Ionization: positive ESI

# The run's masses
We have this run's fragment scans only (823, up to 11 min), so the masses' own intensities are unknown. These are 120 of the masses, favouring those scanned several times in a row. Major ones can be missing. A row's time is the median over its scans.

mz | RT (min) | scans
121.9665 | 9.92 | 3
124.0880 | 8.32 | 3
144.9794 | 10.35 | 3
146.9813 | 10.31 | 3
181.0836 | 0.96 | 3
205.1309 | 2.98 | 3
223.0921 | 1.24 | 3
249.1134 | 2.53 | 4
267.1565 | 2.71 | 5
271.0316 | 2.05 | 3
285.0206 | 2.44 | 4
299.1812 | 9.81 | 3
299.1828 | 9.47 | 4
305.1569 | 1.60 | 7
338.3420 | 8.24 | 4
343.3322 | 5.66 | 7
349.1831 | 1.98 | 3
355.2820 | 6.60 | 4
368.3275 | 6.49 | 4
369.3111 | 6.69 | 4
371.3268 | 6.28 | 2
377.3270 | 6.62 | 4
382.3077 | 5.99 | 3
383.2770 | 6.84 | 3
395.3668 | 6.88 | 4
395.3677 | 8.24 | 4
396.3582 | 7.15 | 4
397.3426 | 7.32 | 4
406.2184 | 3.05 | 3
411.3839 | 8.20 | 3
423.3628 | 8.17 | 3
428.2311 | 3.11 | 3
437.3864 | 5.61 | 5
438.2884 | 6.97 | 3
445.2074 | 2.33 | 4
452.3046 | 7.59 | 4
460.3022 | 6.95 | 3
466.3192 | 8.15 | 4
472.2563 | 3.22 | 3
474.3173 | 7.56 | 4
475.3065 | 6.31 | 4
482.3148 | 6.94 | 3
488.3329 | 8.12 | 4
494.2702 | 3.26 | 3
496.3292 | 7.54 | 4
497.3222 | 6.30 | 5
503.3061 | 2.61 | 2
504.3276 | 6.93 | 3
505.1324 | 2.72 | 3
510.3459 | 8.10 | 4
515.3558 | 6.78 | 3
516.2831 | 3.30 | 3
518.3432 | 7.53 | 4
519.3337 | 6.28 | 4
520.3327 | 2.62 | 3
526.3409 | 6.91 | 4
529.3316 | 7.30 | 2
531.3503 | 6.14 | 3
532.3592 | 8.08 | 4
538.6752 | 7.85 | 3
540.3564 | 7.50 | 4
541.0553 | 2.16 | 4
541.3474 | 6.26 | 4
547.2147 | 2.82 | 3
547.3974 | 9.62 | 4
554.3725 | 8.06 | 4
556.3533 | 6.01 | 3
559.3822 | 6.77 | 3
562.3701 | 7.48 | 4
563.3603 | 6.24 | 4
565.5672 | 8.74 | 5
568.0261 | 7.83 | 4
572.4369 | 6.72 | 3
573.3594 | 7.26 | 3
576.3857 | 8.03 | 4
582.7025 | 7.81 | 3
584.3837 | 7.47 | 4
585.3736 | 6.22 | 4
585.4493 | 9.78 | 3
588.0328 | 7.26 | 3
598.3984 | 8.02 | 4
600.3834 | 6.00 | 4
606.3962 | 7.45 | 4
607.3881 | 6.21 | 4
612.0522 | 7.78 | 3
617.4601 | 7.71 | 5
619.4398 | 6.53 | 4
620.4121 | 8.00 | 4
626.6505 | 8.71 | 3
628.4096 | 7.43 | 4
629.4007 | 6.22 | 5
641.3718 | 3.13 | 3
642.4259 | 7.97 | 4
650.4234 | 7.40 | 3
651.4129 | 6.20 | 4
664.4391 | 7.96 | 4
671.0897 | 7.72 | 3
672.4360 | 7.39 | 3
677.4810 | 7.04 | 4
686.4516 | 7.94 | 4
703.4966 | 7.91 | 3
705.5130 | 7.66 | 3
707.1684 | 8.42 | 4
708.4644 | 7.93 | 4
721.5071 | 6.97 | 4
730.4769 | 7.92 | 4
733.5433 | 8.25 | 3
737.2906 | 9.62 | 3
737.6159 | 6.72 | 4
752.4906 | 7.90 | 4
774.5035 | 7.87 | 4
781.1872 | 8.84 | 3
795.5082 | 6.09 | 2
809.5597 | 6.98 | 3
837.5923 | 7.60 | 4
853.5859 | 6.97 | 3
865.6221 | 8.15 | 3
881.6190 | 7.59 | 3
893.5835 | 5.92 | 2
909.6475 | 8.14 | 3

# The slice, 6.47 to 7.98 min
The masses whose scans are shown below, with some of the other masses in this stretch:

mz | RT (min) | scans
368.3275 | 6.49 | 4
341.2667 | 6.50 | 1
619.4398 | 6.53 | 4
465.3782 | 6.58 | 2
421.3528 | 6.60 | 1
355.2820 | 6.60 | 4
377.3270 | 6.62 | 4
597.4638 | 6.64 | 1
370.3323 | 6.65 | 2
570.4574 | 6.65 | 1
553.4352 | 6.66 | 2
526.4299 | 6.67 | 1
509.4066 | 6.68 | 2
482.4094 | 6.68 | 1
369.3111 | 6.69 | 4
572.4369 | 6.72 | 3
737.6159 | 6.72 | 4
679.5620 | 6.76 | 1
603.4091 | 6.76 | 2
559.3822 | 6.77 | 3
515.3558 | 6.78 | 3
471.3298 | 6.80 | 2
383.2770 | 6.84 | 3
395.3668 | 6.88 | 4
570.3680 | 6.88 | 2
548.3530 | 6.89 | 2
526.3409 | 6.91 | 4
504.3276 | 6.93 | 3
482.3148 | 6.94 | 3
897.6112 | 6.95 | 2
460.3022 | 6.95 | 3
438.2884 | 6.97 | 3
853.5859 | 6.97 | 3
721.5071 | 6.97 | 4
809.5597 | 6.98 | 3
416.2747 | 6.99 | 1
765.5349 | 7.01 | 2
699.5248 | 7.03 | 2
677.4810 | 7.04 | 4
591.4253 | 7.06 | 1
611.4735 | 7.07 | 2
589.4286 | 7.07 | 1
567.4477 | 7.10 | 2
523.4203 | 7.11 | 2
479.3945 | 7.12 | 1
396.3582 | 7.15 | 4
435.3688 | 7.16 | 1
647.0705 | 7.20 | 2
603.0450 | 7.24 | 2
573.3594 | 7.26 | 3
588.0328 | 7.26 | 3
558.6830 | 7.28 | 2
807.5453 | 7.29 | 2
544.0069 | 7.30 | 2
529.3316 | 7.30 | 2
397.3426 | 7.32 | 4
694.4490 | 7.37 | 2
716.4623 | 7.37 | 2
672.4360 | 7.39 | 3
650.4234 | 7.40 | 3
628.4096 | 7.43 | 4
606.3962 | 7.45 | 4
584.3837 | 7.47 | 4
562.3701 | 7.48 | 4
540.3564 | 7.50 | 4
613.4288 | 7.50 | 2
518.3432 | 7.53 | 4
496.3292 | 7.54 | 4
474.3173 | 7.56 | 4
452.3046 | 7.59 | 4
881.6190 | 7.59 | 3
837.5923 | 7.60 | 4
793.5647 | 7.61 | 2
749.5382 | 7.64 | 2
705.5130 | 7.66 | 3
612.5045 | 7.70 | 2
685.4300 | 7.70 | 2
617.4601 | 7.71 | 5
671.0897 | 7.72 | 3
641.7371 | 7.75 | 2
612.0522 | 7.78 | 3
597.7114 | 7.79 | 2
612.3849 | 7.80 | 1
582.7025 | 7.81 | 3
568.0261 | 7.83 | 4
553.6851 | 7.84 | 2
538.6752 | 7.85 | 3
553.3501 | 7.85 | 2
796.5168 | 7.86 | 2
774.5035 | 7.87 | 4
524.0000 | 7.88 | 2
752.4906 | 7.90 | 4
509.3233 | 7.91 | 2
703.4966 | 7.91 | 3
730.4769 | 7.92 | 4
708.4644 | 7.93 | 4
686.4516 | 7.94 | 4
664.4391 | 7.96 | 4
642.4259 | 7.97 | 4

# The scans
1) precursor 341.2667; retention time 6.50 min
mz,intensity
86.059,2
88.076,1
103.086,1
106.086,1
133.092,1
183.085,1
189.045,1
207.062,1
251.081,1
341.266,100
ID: Ion formula C18H38NaO4+; adduct and structure open. This ion alone may not settle the call.

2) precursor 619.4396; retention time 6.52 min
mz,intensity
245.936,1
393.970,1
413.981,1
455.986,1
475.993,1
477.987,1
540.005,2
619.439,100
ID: Tentative composition C31H64NaO10+. This ion alone may not settle the call.

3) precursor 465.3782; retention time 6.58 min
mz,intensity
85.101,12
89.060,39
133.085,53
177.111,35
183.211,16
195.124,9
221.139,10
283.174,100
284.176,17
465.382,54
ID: Formula candidates: C25H53O7+ 0.52. Top candidate: [M+H]+ of C25H52O7. Assuming C25H53O7+: peaks explained: 283.174 C12H27O7+, 183.211 C13H27+, 85.101 C6H13+.

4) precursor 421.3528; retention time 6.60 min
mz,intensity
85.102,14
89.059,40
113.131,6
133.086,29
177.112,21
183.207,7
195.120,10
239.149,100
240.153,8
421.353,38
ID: Likely formula C23H48O6 ([M+H]+, ion C23H49O6+). This scan alone may not settle the call.
Annotated peaks: 421.353 C23H49O6+ (precursor); 239.149 C10H23O6+ loss of C13H26; 113.131 C8H17+
Chance of each structure for C23H48O6 [M+H]+: 2-[2-[2-[2-(2-tridecoxyethoxy)ethoxy]ethoxy]ethoxy]ethanol, CCCCCCCCCCCCCOCCOCCOCCOCCOCCO: 0.34; CCCCCCCOCCOCCOCCOCCOCCOCCCCCC: 0.03; CCCCCCCCOCCOCCOCCOCCOCCOCCCCC: 0.03; CCCCCCCCC(CCCC)OCCOCCOCCOCCOCCO: 0.03; something else: 0.57

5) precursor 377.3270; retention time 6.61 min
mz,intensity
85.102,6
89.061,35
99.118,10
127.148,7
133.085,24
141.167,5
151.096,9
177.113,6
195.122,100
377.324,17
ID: Likely formula C21H44O5 ([M+H]+, ion C21H45O5+). This scan alone may not settle the call.
Annotated peaks: 377.324 C21H45O5+ (precursor); 195.122 C8H19O5+ loss of C13H26; 151.096 C6H15O4+; 127.148 C9H19+; 85.102 C6H13+
Chance of each structure for C21H44O5 [M+H]+: 2-[2-[2-(2-tridecoxyethoxy)ethoxy]ethoxy]ethanol, CCCCCCCCCCCCCOCCOCCOCCOCCO: 0.28; 1-[2-[2-[2-(2-pentoxyethoxy)ethoxy]ethoxy]ethoxy]octane, CCCCCCCCOCCOCCOCCOCCOCCCCC: 0.03; 1-[2-[2-[2-(2-hexoxyethoxy)ethoxy]ethoxy]ethoxy]heptane, CCCCCCCOCCOCCOCCOCCOCCCCCC: 0.03; something else: 0.66

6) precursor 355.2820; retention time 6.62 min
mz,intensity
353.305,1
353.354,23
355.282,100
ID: Ion formula C19H40NaO4+; adduct and structure open. This ion alone may not settle the call.

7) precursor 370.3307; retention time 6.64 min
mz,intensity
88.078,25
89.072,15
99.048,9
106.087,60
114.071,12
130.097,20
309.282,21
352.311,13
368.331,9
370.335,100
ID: Small ions: 130.097 C5H12N3O+, 106.087 C4H12NO2+.

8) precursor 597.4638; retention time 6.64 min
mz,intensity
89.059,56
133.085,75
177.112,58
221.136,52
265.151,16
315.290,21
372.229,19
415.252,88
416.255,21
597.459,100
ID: Small ions: 89.059 C4H9O2+. Commonly read as 89.059 (polyethylene glycol unit), though other structures fit.

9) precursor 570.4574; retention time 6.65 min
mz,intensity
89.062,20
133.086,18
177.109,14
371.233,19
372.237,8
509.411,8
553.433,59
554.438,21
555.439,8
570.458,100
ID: Ion formula C29H64NO9+; adduct and structure open. This scan alone may not settle the call.

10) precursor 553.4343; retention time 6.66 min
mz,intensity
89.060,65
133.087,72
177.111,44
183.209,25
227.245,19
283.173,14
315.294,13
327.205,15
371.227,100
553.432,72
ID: Small ions: 89.060 C4H9O2+. Commonly read as 89.060 (polyethylene glycol unit), though other structures fit.

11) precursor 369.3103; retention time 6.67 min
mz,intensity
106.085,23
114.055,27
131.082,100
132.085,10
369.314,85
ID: Formula candidates: C21H41N2O3+ 0.46. Small ions: 131.082 C5H11N2O2+, 114.055 C5H8NO2+, 106.085 C4H12NO2+.

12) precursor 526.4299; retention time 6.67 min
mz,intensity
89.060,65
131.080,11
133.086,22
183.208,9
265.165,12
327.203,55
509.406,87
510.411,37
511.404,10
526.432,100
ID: Likely formula C27H56O8 ([M+NH4]+, ion C27H60NO8+). Class: Organooxygen compounds. This scan alone may not settle the call.
Annotated peaks: 526.432 C27H60NO8+ (precursor); 509.406 C27H57O8+ loss of NH3; 265.165 C12H25O6+

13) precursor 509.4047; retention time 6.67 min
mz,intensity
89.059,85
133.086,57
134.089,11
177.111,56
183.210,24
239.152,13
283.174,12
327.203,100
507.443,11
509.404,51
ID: Likely formula C27H56O8 ([M+H]+, ion C27H57O8+).
Annotated peaks: 509.404 C27H57O8+ (precursor); 283.174 C12H27O7+; 183.210 C13H27+
Chance of each structure for C27H56O8 [M+H]+: CCCCCCCCCCCCCOCCOCCOCCOCCOCCOCCOCCO: 0.27; CC(C)CCCCCCCCCCOCCOCCOCCOCCOCCOCCOCCO: 0.11; something else: 0.62

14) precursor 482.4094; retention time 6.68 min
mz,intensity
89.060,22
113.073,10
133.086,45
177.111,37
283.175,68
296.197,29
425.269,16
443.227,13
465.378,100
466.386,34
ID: Small ions: 133.086 C6H13O3+. Commonly read as 133.086 (polyethylene glycol unit), though other structures fit.

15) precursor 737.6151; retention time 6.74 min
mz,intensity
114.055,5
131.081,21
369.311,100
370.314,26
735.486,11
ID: Tentative composition C42H81N4O6+.
Annotated peaks: 369.311 C21H41N2O3+; 131.081 C5H11N2O2+; 114.055 C5H8NO2+

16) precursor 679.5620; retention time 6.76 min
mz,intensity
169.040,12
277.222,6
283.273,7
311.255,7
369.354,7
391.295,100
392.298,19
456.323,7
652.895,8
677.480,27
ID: Tentative composition C40H75N2O6+.
Annotated peaks: 391.295 C23H39N2O3+; 283.273 C17H35N2O+

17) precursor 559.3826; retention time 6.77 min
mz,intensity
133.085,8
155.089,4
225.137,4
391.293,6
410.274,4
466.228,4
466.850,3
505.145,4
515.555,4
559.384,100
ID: Tentative composition C28H56NaO9+. This scan alone may not settle the call.

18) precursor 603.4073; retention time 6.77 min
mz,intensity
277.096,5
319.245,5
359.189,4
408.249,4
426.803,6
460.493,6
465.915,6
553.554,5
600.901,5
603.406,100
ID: Tentative composition C30H60NaO10+. This ion alone may not settle the call.

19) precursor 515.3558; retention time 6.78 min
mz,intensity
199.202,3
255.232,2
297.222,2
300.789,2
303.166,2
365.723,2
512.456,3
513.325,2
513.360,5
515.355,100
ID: Tentative composition C26H52NaO8+. This scan alone may not settle the call.

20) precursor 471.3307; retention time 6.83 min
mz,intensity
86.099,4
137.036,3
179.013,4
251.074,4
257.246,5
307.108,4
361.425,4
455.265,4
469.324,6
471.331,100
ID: Tentative composition C24H48NaO7+. This ion alone may not settle the call.

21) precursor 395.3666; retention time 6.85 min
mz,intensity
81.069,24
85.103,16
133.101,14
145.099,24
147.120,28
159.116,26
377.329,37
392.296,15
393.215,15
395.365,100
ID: Ion formula C29H47+; adduct and structure open. This scan alone may not settle the call. Some main peaks are unassigned, so the spectrum may be mixed.

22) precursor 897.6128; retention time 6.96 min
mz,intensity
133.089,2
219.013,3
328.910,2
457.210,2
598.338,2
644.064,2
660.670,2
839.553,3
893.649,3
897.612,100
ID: Tentative composition C44H90NaO16+. This ion alone may not settle the call.

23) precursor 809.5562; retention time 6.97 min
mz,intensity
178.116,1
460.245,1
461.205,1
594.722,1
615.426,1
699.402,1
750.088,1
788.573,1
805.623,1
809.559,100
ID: Tentative composition C40H82NaO14+. This ion alone may not settle the call.

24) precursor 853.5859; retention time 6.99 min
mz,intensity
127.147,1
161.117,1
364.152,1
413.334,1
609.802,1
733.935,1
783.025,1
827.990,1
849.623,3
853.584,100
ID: Tentative composition C42H86NaO15+. This ion alone may not settle the call.

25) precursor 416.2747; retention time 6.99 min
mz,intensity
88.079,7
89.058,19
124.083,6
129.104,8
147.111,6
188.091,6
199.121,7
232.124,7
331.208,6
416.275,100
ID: No confident match or formula.

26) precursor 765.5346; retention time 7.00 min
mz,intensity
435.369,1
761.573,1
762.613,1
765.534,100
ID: Tentative composition C38H78NaO13+. This ion alone may not settle the call.

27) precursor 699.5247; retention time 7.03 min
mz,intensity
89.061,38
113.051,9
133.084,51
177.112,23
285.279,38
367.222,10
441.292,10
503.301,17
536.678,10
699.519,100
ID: No confident match or formula.

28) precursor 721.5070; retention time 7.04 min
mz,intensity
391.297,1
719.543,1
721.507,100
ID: Tentative composition C36H74NaO12+. This ion alone may not settle the call.

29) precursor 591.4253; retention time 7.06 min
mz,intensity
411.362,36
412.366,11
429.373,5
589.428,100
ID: Likely formula C35H58O7 ([M+H]+, ion C35H59O7+). Some main peaks are unassigned, so the spectrum may be mixed.

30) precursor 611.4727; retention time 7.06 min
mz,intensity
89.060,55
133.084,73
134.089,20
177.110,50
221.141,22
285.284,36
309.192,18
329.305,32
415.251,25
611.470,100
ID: Likely formula C32H66O10 ([M+H]+, ion C32H67O10+).

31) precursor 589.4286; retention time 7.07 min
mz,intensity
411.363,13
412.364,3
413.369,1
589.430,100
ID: Tentative composition C30H62NaO9+. This ion alone may not settle the call.

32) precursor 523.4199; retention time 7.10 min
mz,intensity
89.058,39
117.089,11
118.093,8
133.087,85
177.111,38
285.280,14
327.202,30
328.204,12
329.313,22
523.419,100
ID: Tentative composition C28H59O8+. This scan alone may not settle the call.

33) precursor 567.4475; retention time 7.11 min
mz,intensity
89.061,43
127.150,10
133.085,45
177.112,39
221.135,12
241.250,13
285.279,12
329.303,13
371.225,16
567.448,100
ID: Tentative composition C30H63O9+. This scan alone may not settle the call.

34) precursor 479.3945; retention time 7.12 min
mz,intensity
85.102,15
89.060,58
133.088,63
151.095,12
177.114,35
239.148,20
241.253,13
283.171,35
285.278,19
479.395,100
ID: Tentative composition C26H55O7+. This scan alone may not settle the call.

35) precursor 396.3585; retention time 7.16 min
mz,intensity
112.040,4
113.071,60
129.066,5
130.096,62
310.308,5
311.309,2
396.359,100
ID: Tentative composition C23H46N3O2+. This scan alone may not settle the call.
Annotated peaks: 396.359 C23H46N3O2+ (precursor); 130.096 C5H12N3O+; 129.066 C5H9N2O2+; 113.071 C5H9N2O+; 112.040 C5H6NO2+

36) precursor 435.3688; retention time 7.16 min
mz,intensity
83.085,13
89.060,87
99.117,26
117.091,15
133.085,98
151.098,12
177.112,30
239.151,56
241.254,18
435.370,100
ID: Likely formula C24H50O6 ([M+H]+, ion C24H51O6+). This scan alone may not settle the call.
Annotated peaks: 435.370 C24H51O6+ (precursor); 117.091 C6H13O2+; 99.117 C7H15+; 83.085 C6H11+
Chance of each structure for C24H50O6 [M+H]+: CCCCCCCCCCCCCCOCCOCCOCCOCCOCCO: 0.34; CCCCCCCCOCCOCCOCCOCCOCCOCCCCCC: 0.17; CCCCCCCCCCOCCOCCOCCOCCOCCOCCCC: 0.04; CCCCCCCOCCOCCOCCOCCOCCOCCCCCCC: 0.04; something else: 0.41

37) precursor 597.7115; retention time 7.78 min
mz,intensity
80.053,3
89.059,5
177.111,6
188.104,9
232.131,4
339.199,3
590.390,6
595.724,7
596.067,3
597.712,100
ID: Small ions: 89.059 C4H9O2+. Commonly read as 89.059 (polyethylene glycol unit), though other structures fit.

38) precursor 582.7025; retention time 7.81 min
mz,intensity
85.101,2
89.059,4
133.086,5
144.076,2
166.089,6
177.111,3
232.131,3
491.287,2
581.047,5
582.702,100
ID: Small ions: 144.076 C5H10N3O2+, 133.086 C6H13O3+, 89.059 C4H9O2+, 85.101 C6H13+. Commonly read as 133.086 (polyethylene glycol unit), 89.059 (polyethylene glycol unit), though other structures fit.

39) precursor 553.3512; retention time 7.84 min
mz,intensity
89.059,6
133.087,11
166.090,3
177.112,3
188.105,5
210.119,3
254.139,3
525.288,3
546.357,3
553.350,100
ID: Tentative composition C32H50NaO6+. This scan alone may not settle the call.

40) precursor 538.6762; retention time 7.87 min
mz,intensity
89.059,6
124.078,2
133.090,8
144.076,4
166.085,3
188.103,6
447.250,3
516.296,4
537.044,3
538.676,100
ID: Small ions: 144.076 C5H10N3O2+, 89.059 C4H9O2+. Commonly read as 89.059 (polyethylene glycol unit), though other structures fit.

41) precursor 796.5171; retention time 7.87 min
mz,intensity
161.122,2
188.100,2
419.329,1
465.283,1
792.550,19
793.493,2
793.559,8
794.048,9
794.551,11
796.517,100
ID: No confident match or formula.

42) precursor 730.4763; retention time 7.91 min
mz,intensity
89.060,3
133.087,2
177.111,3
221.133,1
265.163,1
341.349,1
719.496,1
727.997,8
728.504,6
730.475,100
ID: Small ions: 89.060 C4H9O2+. Commonly read as 89.060 (polyethylene glycol unit), though other structures fit.

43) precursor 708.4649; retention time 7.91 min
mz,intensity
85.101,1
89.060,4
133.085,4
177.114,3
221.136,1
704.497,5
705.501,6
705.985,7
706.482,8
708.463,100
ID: Small ions: 89.060 C4H9O2+, 85.101 C6H13+. Commonly read as 89.060 (polyethylene glycol unit), though other structures fit.

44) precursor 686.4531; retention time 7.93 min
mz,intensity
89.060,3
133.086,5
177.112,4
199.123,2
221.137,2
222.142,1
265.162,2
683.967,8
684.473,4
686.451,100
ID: Small ions: 133.086 C6H13O3+, 89.060 C4H9O2+. Commonly read as 133.086 (polyethylene glycol unit), 89.060 (polyethylene glycol unit), though other structures fit.

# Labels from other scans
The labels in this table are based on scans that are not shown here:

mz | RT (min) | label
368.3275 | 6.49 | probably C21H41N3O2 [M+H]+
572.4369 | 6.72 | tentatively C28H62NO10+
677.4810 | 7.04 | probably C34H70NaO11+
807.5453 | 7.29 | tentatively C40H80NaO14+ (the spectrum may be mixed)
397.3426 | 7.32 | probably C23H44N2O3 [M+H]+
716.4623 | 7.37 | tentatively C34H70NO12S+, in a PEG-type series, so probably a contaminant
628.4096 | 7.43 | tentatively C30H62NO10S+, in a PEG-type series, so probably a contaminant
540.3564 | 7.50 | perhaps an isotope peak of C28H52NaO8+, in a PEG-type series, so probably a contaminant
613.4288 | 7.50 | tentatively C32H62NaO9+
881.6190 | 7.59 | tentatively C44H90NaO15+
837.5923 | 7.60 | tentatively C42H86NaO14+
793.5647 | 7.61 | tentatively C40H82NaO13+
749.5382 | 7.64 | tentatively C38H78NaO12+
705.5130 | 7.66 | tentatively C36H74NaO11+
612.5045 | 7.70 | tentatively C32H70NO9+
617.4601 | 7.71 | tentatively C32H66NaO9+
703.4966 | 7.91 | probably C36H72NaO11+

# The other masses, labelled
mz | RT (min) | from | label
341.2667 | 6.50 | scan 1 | probably C18H38NaO4+
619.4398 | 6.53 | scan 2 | tentatively C31H64NaO10+
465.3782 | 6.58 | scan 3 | unassigned
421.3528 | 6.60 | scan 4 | probably C23H48O6 [M+H]+
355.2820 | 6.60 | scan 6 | probably C19H40NaO4+
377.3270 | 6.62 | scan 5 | probably C21H44O5 [M+H]+
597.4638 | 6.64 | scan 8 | unassigned
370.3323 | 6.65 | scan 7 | unassigned
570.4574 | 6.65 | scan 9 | probably C29H64NO9+
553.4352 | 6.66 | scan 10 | unassigned
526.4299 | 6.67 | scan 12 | probably C27H56O8 [M+NH4]+
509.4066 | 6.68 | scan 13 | probably C27H56O8 [M+H]+
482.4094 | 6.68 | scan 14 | unassigned
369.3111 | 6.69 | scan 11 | unassigned
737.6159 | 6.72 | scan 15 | tentatively C42H81N4O6+
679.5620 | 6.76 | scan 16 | tentatively C40H75N2O6+
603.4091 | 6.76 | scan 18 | tentatively C30H60NaO10+
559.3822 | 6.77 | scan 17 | tentatively C28H56NaO9+
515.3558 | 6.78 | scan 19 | tentatively C26H52NaO8+
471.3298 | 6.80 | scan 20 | tentatively C24H48NaO7+
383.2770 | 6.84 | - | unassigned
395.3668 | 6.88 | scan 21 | probably C29H47+ (the spectrum may be mixed)
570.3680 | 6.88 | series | likely a PEG-type polymer or detergent, one of a series with steps of C2H4O
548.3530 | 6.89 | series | likely a PEG-type polymer or detergent, one of a series with steps of C2H4O
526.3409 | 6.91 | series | likely a PEG-type polymer or detergent, one of a series with steps of C2H4O
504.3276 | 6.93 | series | likely a PEG-type polymer or detergent, one of a series with steps of C2H4O
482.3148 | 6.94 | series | likely a PEG-type polymer or detergent, one of a series with steps of C2H4O
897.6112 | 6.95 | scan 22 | tentatively C44H90NaO16+
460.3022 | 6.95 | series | likely a PEG-type polymer or detergent, one of a series with steps of C2H4O
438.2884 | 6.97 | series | likely a PEG-type polymer or detergent, one of a series with steps of C2H4O
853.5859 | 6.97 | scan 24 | tentatively C42H86NaO15+
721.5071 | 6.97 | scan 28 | tentatively C36H74NaO12+
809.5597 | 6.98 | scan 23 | tentatively C40H82NaO14+
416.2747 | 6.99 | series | likely a PEG-type polymer or detergent, one of a series with steps of C2H4O
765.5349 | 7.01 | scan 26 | tentatively C38H78NaO13+
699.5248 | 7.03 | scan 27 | unassigned
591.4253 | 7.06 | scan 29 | probably C35H58O7 [M+H]+ (the spectrum may be mixed)
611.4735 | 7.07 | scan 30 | probably C32H66O10 [M+H]+, in a PEG-type series, so probably a contaminant
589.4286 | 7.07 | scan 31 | tentatively C30H62NaO9+
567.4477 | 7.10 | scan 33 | tentatively C30H63O9+, in a PEG-type series, so probably a contaminant
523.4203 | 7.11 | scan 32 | tentatively C28H59O8+, in a PEG-type series, so probably a contaminant
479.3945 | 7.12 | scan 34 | tentatively C26H55O7+, in a PEG-type series, so probably a contaminant
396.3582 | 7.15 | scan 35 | tentatively C23H46N3O2+
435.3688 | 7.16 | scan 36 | probably C24H50O6 [M+H]+, in a PEG-type series, so probably a contaminant
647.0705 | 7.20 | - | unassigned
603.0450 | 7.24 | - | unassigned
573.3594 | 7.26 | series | likely a PEG-type polymer or detergent, one of a series with steps of C2H4O
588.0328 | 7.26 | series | likely a PEG-type polymer or detergent, one of a series with steps of C2H4O
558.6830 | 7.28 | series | likely a PEG-type polymer or detergent, one of a series with steps of C2H4O
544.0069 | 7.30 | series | likely a PEG-type polymer or detergent, one of a series with steps of C2H4O
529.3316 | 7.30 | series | likely a PEG-type polymer or detergent, one of a series with steps of C2H4O
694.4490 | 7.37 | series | likely a PEG-type polymer or detergent, one of a series with steps of C2H4O
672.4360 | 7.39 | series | likely a PEG-type polymer or detergent, one of a series with steps of C2H4O
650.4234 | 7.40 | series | likely a PEG-type polymer or detergent, one of a series with steps of C2H4O
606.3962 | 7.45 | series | likely a PEG-type polymer or detergent, one of a series with steps of C2H4O
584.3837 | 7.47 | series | likely a PEG-type polymer or detergent, one of a series with steps of C2H4O
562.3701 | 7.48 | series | likely a PEG-type polymer or detergent, one of a series with steps of C2H4O
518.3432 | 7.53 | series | likely a PEG-type polymer or detergent, one of a series with steps of C2H4O
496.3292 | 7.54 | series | likely a PEG-type polymer or detergent, one of a series with steps of C2H4O
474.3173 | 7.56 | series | likely a PEG-type polymer or detergent, one of a series with steps of C2H4O
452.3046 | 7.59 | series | likely a PEG-type polymer or detergent, one of a series with steps of C2H4O
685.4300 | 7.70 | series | likely a PEG-type polymer or detergent, one of a series with steps of C2H4O
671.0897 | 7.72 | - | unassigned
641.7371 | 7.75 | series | likely a PEG-type polymer or detergent, one of a series with steps of C2H4O
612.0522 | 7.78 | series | likely a PEG-type polymer or detergent, one of a series with steps of C2H4O
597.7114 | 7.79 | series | likely a PEG-type polymer or detergent, one of a series with steps of C2H4O
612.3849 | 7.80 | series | likely a PEG-type polymer or detergent, one of a series with steps of C2H4O
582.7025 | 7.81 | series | likely a PEG-type polymer or detergent, one of a series with steps of C2H4O
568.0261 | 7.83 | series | likely a PEG-type polymer or detergent, one of a series with steps of C2H4O
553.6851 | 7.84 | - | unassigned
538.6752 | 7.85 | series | likely a PEG-type polymer or detergent, one of a series with steps of C2H4O
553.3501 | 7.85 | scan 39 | tentatively C32H50NaO6+, in a PEG-type series, so probably a contaminant
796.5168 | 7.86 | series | likely a PEG-type polymer or detergent, one of a series with steps of C2H4O
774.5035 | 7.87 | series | likely a PEG-type polymer or detergent, one of a series with steps of C2H4O
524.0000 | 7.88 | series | likely a PEG-type polymer or detergent, one of a series with steps of C2H4O
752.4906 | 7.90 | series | likely a PEG-type polymer or detergent, one of a series with steps of C2H4O
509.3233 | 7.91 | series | likely a PEG-type polymer or detergent, one of a series with steps of C2H4O
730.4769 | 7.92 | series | likely a PEG-type polymer or detergent, one of a series with steps of C2H4O
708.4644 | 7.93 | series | likely a PEG-type polymer or detergent, one of a series with steps of C2H4O
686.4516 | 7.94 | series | likely a PEG-type polymer or detergent, one of a series with steps of C2H4O
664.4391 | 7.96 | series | likely a PEG-type polymer or detergent, one of a series with steps of C2H4O
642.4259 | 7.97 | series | likely a PEG-type polymer or detergent, one of a series with steps of C2H4O